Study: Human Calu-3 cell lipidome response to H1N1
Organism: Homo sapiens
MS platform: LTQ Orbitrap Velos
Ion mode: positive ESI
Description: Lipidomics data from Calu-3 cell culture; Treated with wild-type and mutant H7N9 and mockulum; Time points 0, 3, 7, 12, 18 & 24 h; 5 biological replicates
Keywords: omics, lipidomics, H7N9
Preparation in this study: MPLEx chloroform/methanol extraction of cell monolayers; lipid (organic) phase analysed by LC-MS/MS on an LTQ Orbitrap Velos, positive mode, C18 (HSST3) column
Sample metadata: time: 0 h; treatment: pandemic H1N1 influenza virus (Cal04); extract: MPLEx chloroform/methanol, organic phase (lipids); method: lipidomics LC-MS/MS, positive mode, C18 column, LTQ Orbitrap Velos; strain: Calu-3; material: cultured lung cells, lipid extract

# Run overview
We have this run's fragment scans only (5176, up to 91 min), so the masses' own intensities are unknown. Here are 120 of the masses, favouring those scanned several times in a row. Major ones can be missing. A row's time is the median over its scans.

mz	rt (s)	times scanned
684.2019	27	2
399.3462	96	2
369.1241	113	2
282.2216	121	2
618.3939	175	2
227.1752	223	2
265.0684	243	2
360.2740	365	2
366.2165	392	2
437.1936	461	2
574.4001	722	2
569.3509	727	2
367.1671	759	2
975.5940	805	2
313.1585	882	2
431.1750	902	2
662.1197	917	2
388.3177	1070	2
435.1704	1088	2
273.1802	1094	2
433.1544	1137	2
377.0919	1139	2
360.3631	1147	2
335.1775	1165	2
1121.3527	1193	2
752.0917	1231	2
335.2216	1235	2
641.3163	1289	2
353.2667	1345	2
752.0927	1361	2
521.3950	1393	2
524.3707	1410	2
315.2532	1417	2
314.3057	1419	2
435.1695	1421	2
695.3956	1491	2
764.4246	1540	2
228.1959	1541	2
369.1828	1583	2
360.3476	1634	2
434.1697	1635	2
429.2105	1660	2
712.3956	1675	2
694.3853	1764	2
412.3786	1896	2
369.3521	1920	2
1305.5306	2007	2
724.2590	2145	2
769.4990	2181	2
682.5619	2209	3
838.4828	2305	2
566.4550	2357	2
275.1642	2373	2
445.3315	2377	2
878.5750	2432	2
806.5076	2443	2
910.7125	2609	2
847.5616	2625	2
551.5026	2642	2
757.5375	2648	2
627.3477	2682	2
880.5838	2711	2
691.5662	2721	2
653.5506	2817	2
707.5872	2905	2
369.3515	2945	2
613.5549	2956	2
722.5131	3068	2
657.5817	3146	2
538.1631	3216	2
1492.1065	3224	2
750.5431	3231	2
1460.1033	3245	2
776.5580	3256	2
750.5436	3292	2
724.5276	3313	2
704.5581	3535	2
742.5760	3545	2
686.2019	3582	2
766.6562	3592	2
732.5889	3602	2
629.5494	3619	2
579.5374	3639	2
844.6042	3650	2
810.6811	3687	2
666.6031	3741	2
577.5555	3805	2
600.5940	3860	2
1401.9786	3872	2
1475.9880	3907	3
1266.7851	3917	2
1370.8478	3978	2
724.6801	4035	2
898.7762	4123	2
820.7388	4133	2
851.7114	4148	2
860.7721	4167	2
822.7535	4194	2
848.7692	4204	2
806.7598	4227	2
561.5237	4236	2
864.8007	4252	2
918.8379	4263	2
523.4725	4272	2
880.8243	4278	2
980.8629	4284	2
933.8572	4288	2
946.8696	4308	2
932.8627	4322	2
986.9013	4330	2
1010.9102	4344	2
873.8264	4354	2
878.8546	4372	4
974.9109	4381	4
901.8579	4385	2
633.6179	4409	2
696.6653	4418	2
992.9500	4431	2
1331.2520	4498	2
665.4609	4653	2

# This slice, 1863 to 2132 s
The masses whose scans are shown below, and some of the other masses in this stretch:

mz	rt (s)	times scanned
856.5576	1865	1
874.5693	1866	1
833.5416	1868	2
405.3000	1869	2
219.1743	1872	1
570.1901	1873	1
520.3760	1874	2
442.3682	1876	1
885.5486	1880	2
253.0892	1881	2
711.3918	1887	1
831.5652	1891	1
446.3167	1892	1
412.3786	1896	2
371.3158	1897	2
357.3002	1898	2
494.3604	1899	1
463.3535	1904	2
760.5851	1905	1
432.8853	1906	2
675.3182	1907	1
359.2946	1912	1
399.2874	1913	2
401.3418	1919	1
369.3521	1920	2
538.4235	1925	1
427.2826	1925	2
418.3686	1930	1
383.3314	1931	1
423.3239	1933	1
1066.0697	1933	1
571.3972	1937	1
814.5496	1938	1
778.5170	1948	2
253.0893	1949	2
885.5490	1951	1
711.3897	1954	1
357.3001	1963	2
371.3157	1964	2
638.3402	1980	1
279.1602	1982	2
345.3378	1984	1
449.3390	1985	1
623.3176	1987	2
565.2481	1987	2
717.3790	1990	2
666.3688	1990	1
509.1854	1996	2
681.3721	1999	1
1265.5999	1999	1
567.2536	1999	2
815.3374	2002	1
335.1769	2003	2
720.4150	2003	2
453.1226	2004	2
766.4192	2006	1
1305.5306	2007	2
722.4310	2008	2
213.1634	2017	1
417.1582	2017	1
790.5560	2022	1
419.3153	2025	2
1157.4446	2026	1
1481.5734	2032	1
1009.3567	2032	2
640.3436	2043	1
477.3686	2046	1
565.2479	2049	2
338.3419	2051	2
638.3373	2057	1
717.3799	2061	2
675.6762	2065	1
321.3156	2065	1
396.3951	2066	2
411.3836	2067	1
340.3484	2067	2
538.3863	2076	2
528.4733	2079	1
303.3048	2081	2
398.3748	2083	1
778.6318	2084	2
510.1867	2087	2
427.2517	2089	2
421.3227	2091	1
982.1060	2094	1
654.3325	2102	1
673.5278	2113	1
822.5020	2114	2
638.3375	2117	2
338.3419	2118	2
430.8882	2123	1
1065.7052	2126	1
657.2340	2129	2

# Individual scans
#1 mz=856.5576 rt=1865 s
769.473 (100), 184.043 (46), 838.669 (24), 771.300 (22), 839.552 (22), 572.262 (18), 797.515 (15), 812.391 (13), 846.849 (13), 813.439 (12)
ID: Best ion formula, uncertain: C49H78NO11+. (p = 0.56).
Peak formulas, by exact mass: 572.262 = C31H40O10+•; 769.473 = C44H67NO10+•; 839.552 = C49H77NO10+•

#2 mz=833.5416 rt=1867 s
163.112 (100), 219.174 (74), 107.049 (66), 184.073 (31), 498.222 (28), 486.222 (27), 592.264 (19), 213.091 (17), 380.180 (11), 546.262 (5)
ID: Small ions: 163.112 C11H15O+, 107.049 C7H7O+. No confident formula. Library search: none.

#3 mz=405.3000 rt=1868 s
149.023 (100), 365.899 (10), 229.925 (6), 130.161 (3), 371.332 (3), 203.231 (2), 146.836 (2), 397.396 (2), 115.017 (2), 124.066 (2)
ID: The ion is C25H41O4+. This scan alone may not settle the call. (p = 0.92).
Peak formulas, by exact mass: 149.023 = C8H5O3+

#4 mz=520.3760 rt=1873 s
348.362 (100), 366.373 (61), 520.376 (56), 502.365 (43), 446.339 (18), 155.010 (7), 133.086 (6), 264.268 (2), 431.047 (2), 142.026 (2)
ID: Probably LPC O-19:2, C27H54NO6P, as [M+H]+. (p = 0.81).
Peak formulas, by exact mass: 155.010 = C3H8O5P+; 348.362 = C24H46N+ (C3H9O6P lost); 366.373 = C24H48NO+ (C3H7O5P lost); 446.339 = C24H49NO4P+ (C3H6O2 lost); 502.365 = C27H53NO5P+ (H2O lost); 520.376 = C27H55NO6P+ (precursor)

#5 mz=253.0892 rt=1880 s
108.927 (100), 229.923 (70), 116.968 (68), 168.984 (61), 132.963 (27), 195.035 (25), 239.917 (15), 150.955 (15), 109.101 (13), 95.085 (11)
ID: Small ions: 109.101 C8H13+, 95.085 C7H11+. No confident formula. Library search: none.

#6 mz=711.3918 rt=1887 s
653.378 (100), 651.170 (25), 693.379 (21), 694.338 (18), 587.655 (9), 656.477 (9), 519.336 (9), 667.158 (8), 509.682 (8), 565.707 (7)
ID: Losses from the precursor: H2O to 693.379. No confident formula. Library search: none.

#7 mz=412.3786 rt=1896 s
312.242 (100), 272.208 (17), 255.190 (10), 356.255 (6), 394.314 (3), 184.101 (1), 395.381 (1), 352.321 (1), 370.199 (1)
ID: The ion is C25H50NO3+. This scan alone may not settle the call. Some main peaks are unassigned, so the spectrum may be mixed.

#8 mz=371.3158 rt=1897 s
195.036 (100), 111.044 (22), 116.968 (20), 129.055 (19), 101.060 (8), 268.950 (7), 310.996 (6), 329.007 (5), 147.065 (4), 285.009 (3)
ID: The ion is C22H43O4+. Some main peaks are unassigned, so the spectrum may be mixed.

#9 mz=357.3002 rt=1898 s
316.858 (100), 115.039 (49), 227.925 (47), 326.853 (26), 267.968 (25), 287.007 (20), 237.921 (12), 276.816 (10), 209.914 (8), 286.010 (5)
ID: Best ion formula, uncertain: C21H41O4+. Some main peaks are unassigned, so the spectrum may be mixed.

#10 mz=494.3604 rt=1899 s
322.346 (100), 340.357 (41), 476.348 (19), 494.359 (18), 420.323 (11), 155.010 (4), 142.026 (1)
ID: [M+H]+ of LPE O-20:1, C25H52NO6P. (p = 0.91).
Peak formulas, by exact mass: 155.010 = C3H8O5P+; 322.346 = C22H44N+ (C3H9O6P lost); 340.357 = C22H46NO+ (C3H7O5P lost); 420.323 = C22H47NO4P+ (C3H6O2 lost); 476.348 = C25H51NO5P+ (H2O lost); 494.359 = C25H53NO6P+ (precursor)

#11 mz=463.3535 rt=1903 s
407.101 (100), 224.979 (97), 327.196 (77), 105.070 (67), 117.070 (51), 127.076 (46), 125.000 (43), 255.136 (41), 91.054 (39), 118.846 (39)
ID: Best ion formula, uncertain: C27H47N2O4+. This scan alone may not settle the call.

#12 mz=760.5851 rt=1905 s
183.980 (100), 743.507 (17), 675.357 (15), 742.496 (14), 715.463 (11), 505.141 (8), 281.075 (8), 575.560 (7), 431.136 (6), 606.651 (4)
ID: The ion is C42H83NO8P+. (p = 0.94) Likely class: Glycerophospholipids.

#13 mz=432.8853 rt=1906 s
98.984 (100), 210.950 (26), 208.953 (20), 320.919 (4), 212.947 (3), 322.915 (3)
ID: Likely inorganic or metal-containing ion. (p = 0.80)

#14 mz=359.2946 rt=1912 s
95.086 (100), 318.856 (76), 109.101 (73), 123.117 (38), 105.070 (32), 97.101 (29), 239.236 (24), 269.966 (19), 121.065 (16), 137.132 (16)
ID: The ion is C24H39O2+. (p = 0.99).
Ranked candidates: 1-Phenyloctadecane-1,3-dione, CCCCCCCCCCCCCCCC(=O)CC(=O)c1ccccc1 as [M+H]+, p=0.13; [(2R)-2-hydroxy-2-phenylethyl] hexadecanoate, CCCCCCCCCCCCCCCC(=O)OCC(O)c1ccccc1 as [M+H-H2O]+, p=0.04; (4-ethenylphenyl) hexadecanoate, C=Cc1ccc(OC(=O)CCCCCCCCCCCCCCC)cc1 as [M+H]+, p=0.03; [(Z)-2-phenylethenyl] hexadecanoate, CCCCCCCCCCCCCCCC(=O)OC=Cc1ccccc1 as [M+H]+ (in silico), p=0.03; something else, p=0.77
Peak formulas, by exact mass: 95.086 = C7H11+; 97.101 = C7H13+; 105.070 = C8H9+; 109.101 = C8H13+; 121.065 = C8H9O+; 123.117 = C9H15+; 137.132 = C10H17+; 239.236 = C16H31O+ (C8H8O lost)

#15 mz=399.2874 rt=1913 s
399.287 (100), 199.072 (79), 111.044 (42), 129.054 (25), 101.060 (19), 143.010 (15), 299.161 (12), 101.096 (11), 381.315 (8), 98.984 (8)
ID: Small ions: 129.054 C6H9O3+, 111.044 C6H7O2+, 101.096 C6H13O+, 101.060 C5H9O2+. Candidate ion formulas, none certain: C24H40NaO3+, score 0.39. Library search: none.

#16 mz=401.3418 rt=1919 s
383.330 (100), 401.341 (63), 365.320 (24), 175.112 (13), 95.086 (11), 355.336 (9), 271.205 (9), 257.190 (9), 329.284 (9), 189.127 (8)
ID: The ion is C27H45O2+. (p = 1.00). Likely class: Steroids and steroid derivatives.
Peak formulas, by exact mass: 95.086 = C7H11+; 175.112 = C12H15O+; 189.127 = C13H17O+; 257.190 = C18H25O+ (C9H20O lost); 271.205 = C19H27O+ (C8H18O lost); 329.284 = C23H37O+ (C4H8O lost); 355.336 = C26H43+ (CH2O2 lost); 365.320 = C27H41+ (2 H2O lost); 383.330 = C27H43O+ (H2O lost); 401.341 = C27H45O2+ (precursor)

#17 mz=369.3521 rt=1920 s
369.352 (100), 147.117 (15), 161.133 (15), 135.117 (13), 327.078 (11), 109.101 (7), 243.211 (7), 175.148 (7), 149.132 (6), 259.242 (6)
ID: The ion is C27H45+. (p = 1.00). Likely class: Steroids and steroid derivatives.
Peak formulas, by exact mass: 109.101 = C8H13+; 135.117 = C10H15+; 147.117 = C11H15+; 149.132 = C11H17+; 161.133 = C12H17+; 175.148 = C13H19+ (C14H26 lost); 243.211 = C18H27+ (C9H18 lost); 259.242 = C19H31+ (C8H14 lost); 369.352 = C27H45+ (precursor)

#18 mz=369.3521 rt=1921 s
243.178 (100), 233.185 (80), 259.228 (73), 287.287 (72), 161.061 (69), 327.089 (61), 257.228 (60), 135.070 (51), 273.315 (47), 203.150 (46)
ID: The ion is C27H45+. This scan alone may not settle the call. Some main peaks are unassigned, so the spectrum may be mixed.

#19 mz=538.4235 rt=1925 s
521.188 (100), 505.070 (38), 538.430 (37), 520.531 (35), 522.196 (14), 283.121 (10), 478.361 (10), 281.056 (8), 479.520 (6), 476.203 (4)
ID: The ion is C28H61NO6P+. This scan alone may not settle the call. Some main peaks are unassigned, so the spectrum may be mixed.

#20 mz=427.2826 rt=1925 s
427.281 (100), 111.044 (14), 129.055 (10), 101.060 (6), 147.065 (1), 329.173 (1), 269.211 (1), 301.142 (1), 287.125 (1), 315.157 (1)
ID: Small ions: 129.055 C6H9O3+, 111.044 C6H7O2+, 101.060 C5H9O2+. Candidate ion formulas, none certain: C20H44O7P+, score 0.38; C25H40NaO4+, score 0.12. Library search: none.

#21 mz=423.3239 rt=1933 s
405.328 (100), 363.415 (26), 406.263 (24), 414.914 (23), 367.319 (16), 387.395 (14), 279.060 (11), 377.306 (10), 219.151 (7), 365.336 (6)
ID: The ion is C27H44NaO2+. This ion alone may not settle the call.

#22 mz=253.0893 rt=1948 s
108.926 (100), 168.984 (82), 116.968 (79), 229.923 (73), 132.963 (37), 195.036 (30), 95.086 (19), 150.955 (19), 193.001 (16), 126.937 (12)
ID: Small ions: 95.086 C7H11+. No confident formula. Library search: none.

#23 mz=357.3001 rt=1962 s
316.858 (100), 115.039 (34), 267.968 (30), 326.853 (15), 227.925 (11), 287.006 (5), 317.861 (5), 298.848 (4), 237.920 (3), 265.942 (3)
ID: Best ion formula, uncertain: C21H41O4+. Some main peaks are unassigned, so the spectrum may be mixed.

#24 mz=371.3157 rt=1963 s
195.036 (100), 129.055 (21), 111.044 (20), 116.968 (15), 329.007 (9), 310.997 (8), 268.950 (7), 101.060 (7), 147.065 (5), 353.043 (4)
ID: The ion is C22H43O4+. Some main peaks are unassigned, so the spectrum may be mixed.

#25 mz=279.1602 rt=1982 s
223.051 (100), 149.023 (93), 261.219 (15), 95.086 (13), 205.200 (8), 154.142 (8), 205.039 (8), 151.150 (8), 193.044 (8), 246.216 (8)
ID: The ion is C16H23O4+. This scan alone may not settle the call.

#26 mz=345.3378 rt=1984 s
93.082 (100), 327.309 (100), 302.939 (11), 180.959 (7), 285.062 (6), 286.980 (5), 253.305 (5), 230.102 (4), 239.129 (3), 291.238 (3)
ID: Best ion formula, uncertain: C21H45O3+. This scan alone may not settle the call. Some main peaks are unassigned, so the spectrum may be mixed.

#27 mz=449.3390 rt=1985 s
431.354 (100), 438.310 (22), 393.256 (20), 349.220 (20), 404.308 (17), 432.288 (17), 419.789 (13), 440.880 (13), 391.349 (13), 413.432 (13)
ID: Best ion formula, uncertain: C26H45N2O4+. This scan alone may not settle the call.

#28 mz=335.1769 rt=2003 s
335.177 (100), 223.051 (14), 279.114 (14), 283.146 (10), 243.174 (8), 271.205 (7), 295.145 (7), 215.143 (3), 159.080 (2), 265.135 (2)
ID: Losses from the precursor: C4H8 to 279.114. Candidate ion formulas, none certain: C20H28ClO2+, score 0.38. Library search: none.

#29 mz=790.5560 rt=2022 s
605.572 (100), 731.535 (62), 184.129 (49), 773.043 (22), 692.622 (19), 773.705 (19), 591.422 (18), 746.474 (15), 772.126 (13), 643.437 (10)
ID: Best ion formula, uncertain: C42H81NO10P+. This scan alone may not settle the call.

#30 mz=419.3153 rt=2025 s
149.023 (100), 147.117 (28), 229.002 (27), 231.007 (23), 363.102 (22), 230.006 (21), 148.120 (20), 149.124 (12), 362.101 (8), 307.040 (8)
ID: C26H43O4+; most likely C26H42O4 as [M+H]+. No structure assigned. (p = 0.97). Likely class: Benzene and substituted derivatives.
Peak formulas, by exact mass: 147.117 = C11H15+; 149.023 = C8H5O3+

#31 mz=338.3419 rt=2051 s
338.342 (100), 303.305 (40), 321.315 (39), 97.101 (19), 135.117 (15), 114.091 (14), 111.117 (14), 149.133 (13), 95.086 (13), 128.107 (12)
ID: C22H44NO+; most likely C22H43NO as [M+H]+. No structure assigned. (p = 0.97). Likely class: Fatty Acyls.
Peak formulas, by exact mass: 95.086 = C7H11+; 97.101 = C7H13+; 111.117 = C8H15+; 114.091 = C6H12NO+; 128.107 = C7H14NO+; 135.117 = C10H15+; 149.133 = C11H17+; 303.305 = C22H39+ (H2O + NH3 lost); 321.315 = C22H41O+ (NH3 lost); 338.342 = C22H44NO+ (precursor)

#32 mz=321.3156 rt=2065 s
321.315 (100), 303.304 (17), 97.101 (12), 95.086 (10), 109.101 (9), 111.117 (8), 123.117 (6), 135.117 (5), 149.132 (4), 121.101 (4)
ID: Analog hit: Lactobacillic acid | CCCCCCC1CC1CCCCCCCCCC(=O)O | [M+H-H2O]+ | delta +42.0470 | +C3H6. 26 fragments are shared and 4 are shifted. That gives C22H41O+.
Peak formulas, by exact mass: 95.086 = C7H11+; 97.101 = C7H13+; 109.101 = C8H13+; 111.117 = C8H15+; 121.101 = C9H13+; 123.117 = C9H15+ (C13H26O lost); 135.117 = C10H15+ (C12H26O lost); 149.132 = C11H17+ (C11H24O lost); 303.304 = C22H39+ (H2O lost); 321.315 = C22H41O+ (precursor)

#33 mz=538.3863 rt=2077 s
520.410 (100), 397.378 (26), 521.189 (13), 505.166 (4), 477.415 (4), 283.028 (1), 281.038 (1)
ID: The ion is C27H57NO7P+. This scan alone may not settle the call. Some main peaks are unassigned, so the spectrum may be mixed.

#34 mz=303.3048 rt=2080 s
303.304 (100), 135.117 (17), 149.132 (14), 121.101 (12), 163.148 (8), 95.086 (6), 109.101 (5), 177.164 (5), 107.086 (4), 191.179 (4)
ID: The ion is C22H39+. (p = 1.00).
Ranked candidates for C22H38 [M+H]+: CCC=CCC=CCC=CCC=CCCCCCCCCC (in silico), p=0.11; something else, p=0.89
Peak formulas, by exact mass: 95.086 = C7H11+; 107.086 = C8H11+ (C14H28 lost); 109.101 = C8H13+ (C14H26 lost); 121.101 = C9H13+ (C13H26 lost); 135.117 = C10H15+ (C12H24 lost); 149.132 = C11H17+ (C11H22 lost); 163.148 = C12H19+ (C10H20 lost); 177.164 = C13H21+ (C9H18 lost); 191.179 = C14H23+ (C8H16 lost); 303.304 = C22H39+ (precursor)

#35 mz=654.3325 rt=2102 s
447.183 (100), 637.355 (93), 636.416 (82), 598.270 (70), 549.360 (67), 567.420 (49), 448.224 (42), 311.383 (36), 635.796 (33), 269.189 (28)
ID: Losses from the precursor: C4H8 to 598.270. No confident formula. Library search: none.

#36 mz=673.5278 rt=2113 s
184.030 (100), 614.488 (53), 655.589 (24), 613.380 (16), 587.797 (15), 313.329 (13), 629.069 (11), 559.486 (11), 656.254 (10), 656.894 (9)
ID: Best ion formula, uncertain: C37H74N2O6P+. (p = 0.53).
Peak formulas, by exact mass: 559.486 = C33H68O4P+ (C4H6N2O2 lost); 614.488 = C35H69NO5P+ (C2H5NO lost)

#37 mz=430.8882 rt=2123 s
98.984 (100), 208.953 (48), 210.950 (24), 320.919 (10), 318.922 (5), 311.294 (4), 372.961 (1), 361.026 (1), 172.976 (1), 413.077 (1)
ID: Likely inorganic or metal-containing ion. (p = 0.80)

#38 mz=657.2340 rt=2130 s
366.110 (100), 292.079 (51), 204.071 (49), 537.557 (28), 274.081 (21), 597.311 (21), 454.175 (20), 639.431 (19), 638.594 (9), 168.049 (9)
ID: C25H41N2O18+; most likely C25H42N2O19 as [M+H-H2O]+. No structure assigned. (p = 0.93). Likely class: Organooxygen compounds. This scan alone may not settle the call.
Ranked candidates for C25H42N2O19 [M+H-H2O]+: Adgggg, CC(=O)NC1C(O)CC(OC2C(O)C(CO)OC(OC3C(O)C(CO)OC(O)C3NC(C)=O)C2O)(C(=O)O)OC1C(O)C(O)CO, p=0.09; beta-Galp-(1->3)-[beta-Neup5Ac-(2->6)]-GalpNAc, CC(=O)NC1C(O)CC(OCC2OC(O)C(NC(C)=O)C(OC3OC(CO)C(O)C(O)C3O)C2O)(C(=O)O)OC1C(O)C(O)CO, p=0.08; 3'-SLN, CC(=O)NC1C(O)OC(CO)C(OC2OC(CO)C(O)C(OC3(C(=O)O)CC(O)C(NC(C)=O)C(C(O)C(O)CO)O3)C2O)C1O, p=0.07; CC(=O)NC1C(O)OC(COC2(C(=O)O)CC(O)C(NC(C)=O)C(C(O)C(O)CO)O2)C(OC2OC(CO)C(O)C(O)C2O)C1O, p=0.07; something else, p=0.69
Peak formulas, by exact mass: 292.079 = C11H16O9+•; 454.175 = C14H32NO15+

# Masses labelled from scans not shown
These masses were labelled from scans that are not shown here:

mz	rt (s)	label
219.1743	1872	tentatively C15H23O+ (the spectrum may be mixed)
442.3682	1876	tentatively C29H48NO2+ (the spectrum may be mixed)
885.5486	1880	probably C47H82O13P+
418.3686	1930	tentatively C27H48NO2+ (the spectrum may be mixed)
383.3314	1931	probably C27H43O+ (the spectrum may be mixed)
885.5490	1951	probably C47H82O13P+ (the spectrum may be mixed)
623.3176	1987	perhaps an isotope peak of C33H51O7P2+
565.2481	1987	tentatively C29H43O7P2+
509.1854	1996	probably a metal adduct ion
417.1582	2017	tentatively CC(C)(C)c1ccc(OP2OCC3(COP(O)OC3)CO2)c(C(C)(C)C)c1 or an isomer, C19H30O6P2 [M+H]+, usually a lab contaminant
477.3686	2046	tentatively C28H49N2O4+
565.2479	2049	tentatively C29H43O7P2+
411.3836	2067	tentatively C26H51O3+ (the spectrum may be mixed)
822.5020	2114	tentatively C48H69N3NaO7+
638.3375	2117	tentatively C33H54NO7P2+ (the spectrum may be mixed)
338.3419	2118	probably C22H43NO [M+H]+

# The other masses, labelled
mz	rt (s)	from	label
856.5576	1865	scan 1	tentatively C49H78NO11+
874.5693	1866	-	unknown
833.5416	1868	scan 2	unknown
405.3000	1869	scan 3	probably C25H41O4+
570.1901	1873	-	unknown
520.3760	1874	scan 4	likely LPC O-19:2, C27H54NO6P [M+H]+
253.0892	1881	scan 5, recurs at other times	unknown (perhaps background, or a peak's tail)
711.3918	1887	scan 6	unknown
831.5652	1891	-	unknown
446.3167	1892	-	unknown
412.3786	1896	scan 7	probably C25H50NO3+ (the spectrum may be mixed)
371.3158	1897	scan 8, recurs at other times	probably C22H43O4+ (the spectrum may be mixed) (perhaps background, or a peak's tail)
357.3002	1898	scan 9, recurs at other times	tentatively C21H41O4+ (the spectrum may be mixed) (perhaps background, or a peak's tail)
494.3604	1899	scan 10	LPE O-20:1, C25H52NO6P [M+H]+
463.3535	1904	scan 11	tentatively C27H47N2O4+
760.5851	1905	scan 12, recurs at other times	C42H83NO8P+ (perhaps background, or a peak's tail)
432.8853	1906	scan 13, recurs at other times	probably an inorganic or metal-containing ion (perhaps background, or a peak's tail)
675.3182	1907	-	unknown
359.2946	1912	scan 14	C24H39O2+
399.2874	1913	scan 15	unknown
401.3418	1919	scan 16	C27H45O2+
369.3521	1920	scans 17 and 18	C27H45+
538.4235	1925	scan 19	probably C28H61NO6P+ (the spectrum may be mixed)
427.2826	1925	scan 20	unknown
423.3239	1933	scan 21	probably C27H44NaO2+
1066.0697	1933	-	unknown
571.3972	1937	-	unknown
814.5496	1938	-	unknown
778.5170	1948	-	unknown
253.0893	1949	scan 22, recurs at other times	unknown (perhaps background, or a peak's tail)
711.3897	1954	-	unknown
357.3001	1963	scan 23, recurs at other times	tentatively C21H41O4+ (the spectrum may be mixed) (perhaps background, or a peak's tail)
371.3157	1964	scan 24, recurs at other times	probably C22H43O4+ (the spectrum may be mixed) (perhaps background, or a peak's tail)
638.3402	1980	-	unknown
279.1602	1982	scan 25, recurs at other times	probably C16H23O4+ (perhaps background, or a peak's tail)
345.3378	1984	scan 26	tentatively C21H45O3+ (the spectrum may be mixed)
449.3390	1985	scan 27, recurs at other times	tentatively C26H45N2O4+ (perhaps background, or a peak's tail)
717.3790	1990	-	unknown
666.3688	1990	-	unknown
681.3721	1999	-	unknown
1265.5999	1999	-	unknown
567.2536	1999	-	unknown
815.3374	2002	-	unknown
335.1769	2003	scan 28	unknown
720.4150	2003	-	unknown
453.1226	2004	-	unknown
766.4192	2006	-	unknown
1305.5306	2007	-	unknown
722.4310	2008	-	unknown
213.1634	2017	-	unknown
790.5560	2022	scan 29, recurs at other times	tentatively C42H81NO10P+ (perhaps background, or a peak's tail)
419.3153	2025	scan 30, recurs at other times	probably C26H42O4 [M+H]+ (perhaps background, or a peak's tail)
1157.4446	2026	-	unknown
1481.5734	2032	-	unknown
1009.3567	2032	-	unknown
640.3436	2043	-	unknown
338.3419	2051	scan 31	probably C22H43NO [M+H]+
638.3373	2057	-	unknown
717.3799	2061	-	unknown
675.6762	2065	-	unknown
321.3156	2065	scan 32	C22H41O+
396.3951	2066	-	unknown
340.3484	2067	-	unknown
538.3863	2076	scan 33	probably C27H57NO7P+ (the spectrum may be mixed)
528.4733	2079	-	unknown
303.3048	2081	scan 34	C22H39+
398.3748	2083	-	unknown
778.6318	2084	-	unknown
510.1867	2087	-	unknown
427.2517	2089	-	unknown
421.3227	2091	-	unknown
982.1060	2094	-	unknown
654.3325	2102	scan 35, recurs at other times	unknown (perhaps background, or a peak's tail)
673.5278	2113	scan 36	tentatively C37H74N2O6P+
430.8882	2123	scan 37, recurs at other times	probably an inorganic or metal-containing ion (perhaps background, or a peak's tail)
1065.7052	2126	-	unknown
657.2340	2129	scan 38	probably C25H42N2O19 [M+H-H2O]+